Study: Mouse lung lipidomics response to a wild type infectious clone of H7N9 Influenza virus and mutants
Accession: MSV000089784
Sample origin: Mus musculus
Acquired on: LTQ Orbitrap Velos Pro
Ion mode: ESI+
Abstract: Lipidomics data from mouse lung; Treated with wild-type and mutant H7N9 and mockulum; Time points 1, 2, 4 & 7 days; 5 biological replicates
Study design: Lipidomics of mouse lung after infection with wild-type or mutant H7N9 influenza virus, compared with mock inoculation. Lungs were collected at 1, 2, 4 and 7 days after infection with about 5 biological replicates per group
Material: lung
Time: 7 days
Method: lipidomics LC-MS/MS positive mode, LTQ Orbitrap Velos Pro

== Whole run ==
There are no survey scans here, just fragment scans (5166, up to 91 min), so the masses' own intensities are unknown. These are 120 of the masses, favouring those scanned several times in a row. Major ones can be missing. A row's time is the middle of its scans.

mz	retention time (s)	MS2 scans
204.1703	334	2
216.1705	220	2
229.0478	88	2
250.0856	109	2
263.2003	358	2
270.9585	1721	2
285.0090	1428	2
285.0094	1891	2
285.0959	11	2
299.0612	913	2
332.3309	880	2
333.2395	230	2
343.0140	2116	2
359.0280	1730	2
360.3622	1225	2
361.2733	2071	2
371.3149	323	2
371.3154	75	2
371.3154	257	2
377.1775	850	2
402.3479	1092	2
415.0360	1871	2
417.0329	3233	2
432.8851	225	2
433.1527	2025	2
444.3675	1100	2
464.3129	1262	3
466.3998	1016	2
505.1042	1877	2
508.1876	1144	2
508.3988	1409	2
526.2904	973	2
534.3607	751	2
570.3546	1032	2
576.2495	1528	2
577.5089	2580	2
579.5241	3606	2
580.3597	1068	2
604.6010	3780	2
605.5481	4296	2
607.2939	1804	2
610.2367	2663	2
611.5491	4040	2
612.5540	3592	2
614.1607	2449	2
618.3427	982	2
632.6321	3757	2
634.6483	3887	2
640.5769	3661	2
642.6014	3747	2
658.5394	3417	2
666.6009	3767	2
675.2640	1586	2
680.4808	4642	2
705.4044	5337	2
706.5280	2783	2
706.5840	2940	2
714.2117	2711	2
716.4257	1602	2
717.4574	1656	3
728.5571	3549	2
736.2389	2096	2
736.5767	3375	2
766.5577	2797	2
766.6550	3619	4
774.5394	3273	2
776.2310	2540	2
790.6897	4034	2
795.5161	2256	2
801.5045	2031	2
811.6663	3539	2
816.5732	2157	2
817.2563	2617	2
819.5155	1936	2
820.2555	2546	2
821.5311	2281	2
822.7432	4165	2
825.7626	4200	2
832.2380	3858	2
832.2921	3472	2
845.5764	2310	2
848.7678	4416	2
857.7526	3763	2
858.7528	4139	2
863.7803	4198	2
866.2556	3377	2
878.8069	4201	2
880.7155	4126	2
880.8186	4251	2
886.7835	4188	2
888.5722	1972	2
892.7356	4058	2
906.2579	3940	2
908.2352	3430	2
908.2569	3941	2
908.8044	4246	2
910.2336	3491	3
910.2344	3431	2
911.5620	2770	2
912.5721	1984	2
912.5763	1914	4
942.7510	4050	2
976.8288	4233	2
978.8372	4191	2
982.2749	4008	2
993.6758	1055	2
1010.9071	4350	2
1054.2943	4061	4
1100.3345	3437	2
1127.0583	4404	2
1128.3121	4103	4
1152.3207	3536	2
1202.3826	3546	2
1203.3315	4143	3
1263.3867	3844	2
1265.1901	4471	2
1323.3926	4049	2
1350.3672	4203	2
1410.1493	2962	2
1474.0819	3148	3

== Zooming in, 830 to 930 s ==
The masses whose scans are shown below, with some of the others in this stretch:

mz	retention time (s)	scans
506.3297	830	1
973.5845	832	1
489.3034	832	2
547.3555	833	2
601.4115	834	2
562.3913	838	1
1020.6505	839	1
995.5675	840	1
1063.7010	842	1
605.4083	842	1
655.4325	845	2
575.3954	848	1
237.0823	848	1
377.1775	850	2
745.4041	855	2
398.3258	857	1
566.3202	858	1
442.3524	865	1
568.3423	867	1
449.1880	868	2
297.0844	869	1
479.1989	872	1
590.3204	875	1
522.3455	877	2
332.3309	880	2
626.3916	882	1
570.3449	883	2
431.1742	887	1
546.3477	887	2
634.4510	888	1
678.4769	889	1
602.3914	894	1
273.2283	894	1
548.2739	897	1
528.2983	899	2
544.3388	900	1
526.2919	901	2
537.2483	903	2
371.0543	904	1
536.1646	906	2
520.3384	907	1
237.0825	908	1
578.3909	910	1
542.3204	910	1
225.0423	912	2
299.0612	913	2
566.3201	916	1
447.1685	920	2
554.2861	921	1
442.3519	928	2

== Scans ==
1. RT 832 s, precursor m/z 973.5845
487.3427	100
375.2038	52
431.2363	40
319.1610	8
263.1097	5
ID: Tentative composition C58H87O8P2+. This ion alone may not settle the call.
Annotated peaks: 487.3427 C30H47O5+

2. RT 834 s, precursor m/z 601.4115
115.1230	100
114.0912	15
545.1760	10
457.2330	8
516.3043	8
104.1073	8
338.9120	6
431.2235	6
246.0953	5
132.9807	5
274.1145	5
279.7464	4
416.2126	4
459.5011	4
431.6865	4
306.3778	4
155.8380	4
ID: By mass alone: 115.1230 C6H15N2+, 114.0912 C6H12NO+, 104.1073 C5H14NO+.

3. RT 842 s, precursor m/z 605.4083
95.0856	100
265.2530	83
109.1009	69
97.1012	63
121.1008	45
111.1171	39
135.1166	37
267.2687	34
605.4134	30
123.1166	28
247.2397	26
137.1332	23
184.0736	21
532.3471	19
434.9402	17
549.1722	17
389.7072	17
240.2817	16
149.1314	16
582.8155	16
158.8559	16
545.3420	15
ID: By mass alone: 135.1166 C10H15+, 123.1166 C9H15+, 121.1008 C9H13+, 111.1171 C8H15+, 109.1009 C8H13+, 97.1012 C7H13+, 95.0856 C7H11+.

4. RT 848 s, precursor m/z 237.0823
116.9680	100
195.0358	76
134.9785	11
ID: Reads as inorganic or metal-containing ion.

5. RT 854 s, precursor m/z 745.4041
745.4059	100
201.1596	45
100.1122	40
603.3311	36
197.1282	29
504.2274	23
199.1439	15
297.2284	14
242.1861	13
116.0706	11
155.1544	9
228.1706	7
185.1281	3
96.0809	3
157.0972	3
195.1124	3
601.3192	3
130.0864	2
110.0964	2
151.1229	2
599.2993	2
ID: By mass alone: 157.0972 C7H13N2O2+, 155.1544 C9H19N2+, 151.1229 C9H15N2+, 130.0864 C6H12NO2+, 116.0706 C5H10NO2+, 110.0964 C7H12N+, 100.1122 C6H14N+, 96.0809 C6H10N+.

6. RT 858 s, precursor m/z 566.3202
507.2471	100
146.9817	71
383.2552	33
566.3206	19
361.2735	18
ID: C28H50NNaO7P+; most likely C28H50NO7P as [M+Na]+. No structure assigned. Class: Glycerophospholipids.
Annotated peaks: 146.9817 C2H5NaO4P+ | 361.2735 C23H37O3+ | 507.2471 C25H41NaO7P+ (C3H9N lost) | 566.3206 precursor

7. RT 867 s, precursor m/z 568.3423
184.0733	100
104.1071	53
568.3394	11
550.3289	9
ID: A weak lead: LPC 22:6, C30H50NO7P, [M+H]+.
Annotated peaks: 104.1071 C5H14NO+ | 184.0733 C5H15NO4P+ | 550.3289 C30H49NO6P+ (H2O lost) | 568.3394 precursor

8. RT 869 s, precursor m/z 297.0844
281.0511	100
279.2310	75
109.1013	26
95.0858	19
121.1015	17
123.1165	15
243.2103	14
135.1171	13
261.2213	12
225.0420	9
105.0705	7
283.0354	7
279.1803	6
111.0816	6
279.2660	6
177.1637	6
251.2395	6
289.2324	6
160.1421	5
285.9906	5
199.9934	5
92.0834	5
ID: By mass alone: 105.0705 C8H9+, 95.0858 C7H11+.

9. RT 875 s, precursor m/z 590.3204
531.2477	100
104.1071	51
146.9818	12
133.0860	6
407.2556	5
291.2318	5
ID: Probably LPC 22:6, C30H50NO7P, as [M+Na]+.
Annotated peaks: 104.1071 C5H14NO+ | 146.9818 C2H5NaO4P+ | 291.2318 C19H31O2+ | 531.2477 C27H41NaO7P+ (C3H9N lost)

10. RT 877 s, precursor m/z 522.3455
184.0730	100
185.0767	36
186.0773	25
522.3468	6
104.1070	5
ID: A weak lead: LPC 18:2, C26H50NO7P, [M+H]+. What was isolated is the M+2 isotope of that ion.

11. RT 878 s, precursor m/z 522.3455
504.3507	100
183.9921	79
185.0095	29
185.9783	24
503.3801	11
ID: Tentative composition C26H51NO7P+. What was isolated is the M+2 isotope of that ion.

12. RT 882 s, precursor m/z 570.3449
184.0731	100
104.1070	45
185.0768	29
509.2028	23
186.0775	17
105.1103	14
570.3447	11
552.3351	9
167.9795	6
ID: A weak lead: LPC 22:6, C30H50NO7P, [M+H]+. What was isolated is the M+2 isotope of that ion.

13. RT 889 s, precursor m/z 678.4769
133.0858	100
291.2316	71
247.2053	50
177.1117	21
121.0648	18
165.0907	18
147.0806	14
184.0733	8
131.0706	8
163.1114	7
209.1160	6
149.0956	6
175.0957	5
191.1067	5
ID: Tentatively CCCCCCCCCc1ccc(OCCOCCOCCOCCOCCOCCOCCOCCOCCOCCO)cc1 or a related isomer (C35H64O11, [M+NH4]+). Class: Phenol ethers.
Annotated peaks: 121.0648 C8H9O+ | 131.0706 C6H11O3+ | 133.0858 C6H13O3+ | 147.0806 C10H11O+ | 149.0956 C10H13O+ | 163.1114 C11H15O+ | 165.0907 C10H13O2+ | 175.0957 C8H15O4+ | 177.1117 C8H17O4+ | 191.1067 C12H15O2+ | 247.2053 C17H27O+ | 291.2316 C19H31O2+
Possible structures for C35H64O11 [M+NH4]+ (probability): 18% CCCCCCCCCc1ccc(OCCOCCOCCOCCOCCOCCOCCOCCOCCOCCO)cc1 | 6% CC(C)CC(C)CC(C)c1ccc(OCCOCCOCCOCCOCCOCCOCCOCCOCCOCCO)cc1 | 6% CCC(C)CCC(CC)c1ccc(OCCOCCOCCOCCOCCOCCOCCOCCOCCOCCO)cc1 | 4% CCCCCCC(C)(C)c1ccc(OCCOCCOCCOCCOCCOCCOCCOCCOCCOCCO)cc1 | 3% CC(C)CCCCCCc1ccc(OCCOCCOCCOCCOCCOCCOCCOCCOCCOCCO)cc1 | 63% something else

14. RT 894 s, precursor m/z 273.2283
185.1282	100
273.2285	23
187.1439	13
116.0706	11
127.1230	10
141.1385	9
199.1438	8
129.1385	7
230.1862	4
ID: C13H29N4O2+; most likely C13H28N4O2 as [M+H]+. No structure assigned.
Annotated peaks: 116.0706 C5H10NO2+ (C8H19N3 lost) | 127.1230 C7H15N2+ (C6H14N2O2 lost) | 129.1385 C7H17N2+ (C6H12N2O2 lost) | 141.1385 C8H17N2+ (C5H12N2O2 lost) | 185.1282 C9H17N2O2+ (C4H12N2 lost) | 187.1439 C9H19N2O2+ (C4H10N2 lost) | 199.1438 C10H19N2O2+ (C3H10N2 lost) | 230.1862 C11H24N3O2+ (C2H5N lost) | 273.2285 precursor

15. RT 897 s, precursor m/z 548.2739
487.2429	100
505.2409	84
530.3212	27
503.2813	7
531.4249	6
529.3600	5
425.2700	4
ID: Tentative composition C27H44NNaO7P+. A better scan would help confirm this. Much of the strong signal is not assigned to this ion.

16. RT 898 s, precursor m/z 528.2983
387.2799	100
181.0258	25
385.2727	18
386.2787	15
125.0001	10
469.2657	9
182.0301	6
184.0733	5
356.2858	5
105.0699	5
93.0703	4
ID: Tentative composition C27H45NO7P+. What was isolated is the M+2 isotope of that ion.

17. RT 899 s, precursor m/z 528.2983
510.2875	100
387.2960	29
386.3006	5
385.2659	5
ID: Neutral losses: H2O to 510.2875. Candidate ion formulas, none certain: C27H46NO7S+, score 0.67. The first would be C27H45NO7S as [M+H]+.

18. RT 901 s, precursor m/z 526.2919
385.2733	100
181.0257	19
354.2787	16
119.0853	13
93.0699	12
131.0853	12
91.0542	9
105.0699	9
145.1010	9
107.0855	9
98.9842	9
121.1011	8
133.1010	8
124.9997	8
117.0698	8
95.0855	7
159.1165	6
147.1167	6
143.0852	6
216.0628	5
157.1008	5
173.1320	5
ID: Level 3: LPE 22:6 | C27H44NO7P | [M+H]+.
Annotated peaks: 91.0542 C7H7+ | 93.0699 C7H9+ | 95.0855 C7H11+ | 98.9842 H4O4P+ | 105.0699 C8H9+ | 107.0855 C8H11+ | 117.0698 C9H9+ | 119.0853 C9H11+ | 121.1011 C9H13+ | 131.0853 C10H11+ | 133.1010 C10H13+ | 143.0852 C11H11+ | 145.1010 C11H13+ | 147.1167 C11H15+ | 157.1008 C12H13+ | 159.1165 C12H15+ | 173.1320 C13H17+ | 181.0257 C5H10O5P+ | 216.0628 C5H15NO6P+ | 354.2787 C24H36NO+ (C3H9O6P lost) | 385.2733 C25H37O3+ (C2H8NO4P lost)

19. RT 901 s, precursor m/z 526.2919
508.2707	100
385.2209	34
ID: Tentative composition C30H36N7O2+. Much of the strong signal is not assigned to this ion.

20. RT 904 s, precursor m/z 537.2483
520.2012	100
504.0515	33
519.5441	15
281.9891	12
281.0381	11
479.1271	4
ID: Reads as siloxane background ion. A better scan would help confirm this.

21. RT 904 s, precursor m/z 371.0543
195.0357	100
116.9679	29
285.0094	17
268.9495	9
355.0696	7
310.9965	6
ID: Reads as metal adduct ion.

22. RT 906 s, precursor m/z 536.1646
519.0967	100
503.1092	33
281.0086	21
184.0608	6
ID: Reads as siloxane background ion. A better scan would help confirm this.

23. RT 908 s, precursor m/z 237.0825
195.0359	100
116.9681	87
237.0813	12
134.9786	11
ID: Reads as inorganic or metal-containing ion.

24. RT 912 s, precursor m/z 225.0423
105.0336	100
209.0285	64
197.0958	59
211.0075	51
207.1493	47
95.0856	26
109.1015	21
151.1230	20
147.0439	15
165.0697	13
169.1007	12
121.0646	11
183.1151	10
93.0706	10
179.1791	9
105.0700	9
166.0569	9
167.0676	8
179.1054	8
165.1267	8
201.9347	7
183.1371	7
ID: By mass alone: 121.0646 C8H9O+, 105.0700 C8H9+, 93.0706 C7H9+.

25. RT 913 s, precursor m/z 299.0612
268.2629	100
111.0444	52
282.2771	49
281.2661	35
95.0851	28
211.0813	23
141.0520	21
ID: By mass alone: 95.0851 C7H11+.

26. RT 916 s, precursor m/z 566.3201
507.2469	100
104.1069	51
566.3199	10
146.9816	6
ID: Probably LPC 20:4, C28H50NO7P, as [M+Na]+.
Annotated peaks: 104.1069 C5H14NO+ | 146.9816 C2H5NaO4P+ | 507.2469 C25H41NaO7P+ (C3H9N lost) | 566.3199 precursor

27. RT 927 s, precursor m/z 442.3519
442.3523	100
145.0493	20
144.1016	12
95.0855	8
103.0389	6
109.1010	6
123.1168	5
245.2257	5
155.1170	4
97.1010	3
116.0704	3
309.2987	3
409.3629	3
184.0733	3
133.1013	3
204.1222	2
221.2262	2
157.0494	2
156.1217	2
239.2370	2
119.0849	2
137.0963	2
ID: Tentative composition C25H48NO5+.
Annotated peaks: 95.0855 C7H11+ | 97.1010 C7H13+ | 103.0389 C4H7O3+ | 109.1010 C8H13+ | 116.0704 C5H10NO2+ | 119.0849 C9H11+ | 123.1168 C9H15+ | 133.1013 C10H13+ | 137.0963 C9H13O+ | 144.1016 C7H14NO2+ | 145.0493 C6H9O4+ | 157.0494 C7H9O4+ | 204.1222 C9H18NO4+ | 221.2262 C16H29+ | 239.2370 C16H31O+ | 442.3523 precursor

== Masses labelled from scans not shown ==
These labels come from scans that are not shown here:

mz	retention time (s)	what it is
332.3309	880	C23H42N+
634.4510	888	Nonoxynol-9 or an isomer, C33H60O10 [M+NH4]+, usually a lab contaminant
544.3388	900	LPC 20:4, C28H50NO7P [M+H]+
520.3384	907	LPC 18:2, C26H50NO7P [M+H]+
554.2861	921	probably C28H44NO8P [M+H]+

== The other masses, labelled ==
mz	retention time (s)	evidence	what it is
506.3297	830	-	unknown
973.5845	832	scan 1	tentatively C58H87O8P2+
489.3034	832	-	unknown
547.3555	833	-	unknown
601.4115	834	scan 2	unknown
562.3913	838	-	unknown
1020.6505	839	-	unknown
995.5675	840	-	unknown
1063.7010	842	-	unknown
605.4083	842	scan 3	unknown
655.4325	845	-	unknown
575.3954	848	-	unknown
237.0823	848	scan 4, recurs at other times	probably an inorganic or metal-containing ion (perhaps background, or a peak's tail)
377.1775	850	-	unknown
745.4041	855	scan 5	unknown
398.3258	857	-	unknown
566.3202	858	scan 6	probably C28H50NO7P [M+Na]+
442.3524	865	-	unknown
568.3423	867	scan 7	tentatively LPC 22:6, C30H50NO7P [M+H]+
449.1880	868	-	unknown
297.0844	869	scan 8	unknown
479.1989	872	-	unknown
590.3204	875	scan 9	likely LPC 22:6, C30H50NO7P [M+Na]+
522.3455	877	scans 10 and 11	perhaps an isotope peak of C26H51NO7P+
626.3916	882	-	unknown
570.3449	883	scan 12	perhaps an isotope peak of C30H51NO7P+
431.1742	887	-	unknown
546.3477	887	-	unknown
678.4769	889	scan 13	tentatively CCCCCCCCCc1ccc(OCCOCCOCCOCCOCCOCCOCCOCCOCCOCCO)cc1 or an isomer, C35H64O11 [M+NH4]+, usually a lab contaminant
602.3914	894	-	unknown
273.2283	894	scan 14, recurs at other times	probably C13H28N4O2 [M+H]+ (perhaps background, or a peak's tail)
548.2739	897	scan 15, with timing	probably [M+Na]+ of the molecule that gives 526.2919 (LPE 22:6)
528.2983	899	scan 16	perhaps an isotope peak of C27H45NO7P+
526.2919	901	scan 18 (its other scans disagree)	LPE 22:6, C27H44NO7P [M+H]+
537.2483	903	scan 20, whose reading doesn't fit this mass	unknown
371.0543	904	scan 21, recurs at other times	probably a metal adduct ion (perhaps background, or a peak's tail)
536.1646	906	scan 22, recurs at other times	probably a siloxane background ion (perhaps background, or a peak's tail)
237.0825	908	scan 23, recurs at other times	probably an inorganic or metal-containing ion (perhaps background, or a peak's tail)
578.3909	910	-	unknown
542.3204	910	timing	probably [M+Na]+ of the molecule that gives 520.3384 (LPC 18:2)
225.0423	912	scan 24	unknown
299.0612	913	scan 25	unknown
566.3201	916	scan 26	likely LPC 20:4, C28H50NO7P [M+Na]+
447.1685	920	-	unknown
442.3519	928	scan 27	tentatively C25H48NO5+

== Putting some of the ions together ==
- At 901 s, 2 masses probably come from one molecule, LPE 22:6 (C27H44NO7P): 526.2919 [M+H]+ and 548.2739 [M+Na]+.
- At 907 s, 2 masses probably come from one molecule, LPC 18:2 (C26H50NO7P): 520.3384 [M+H]+ and 542.3204 [M+Na]+.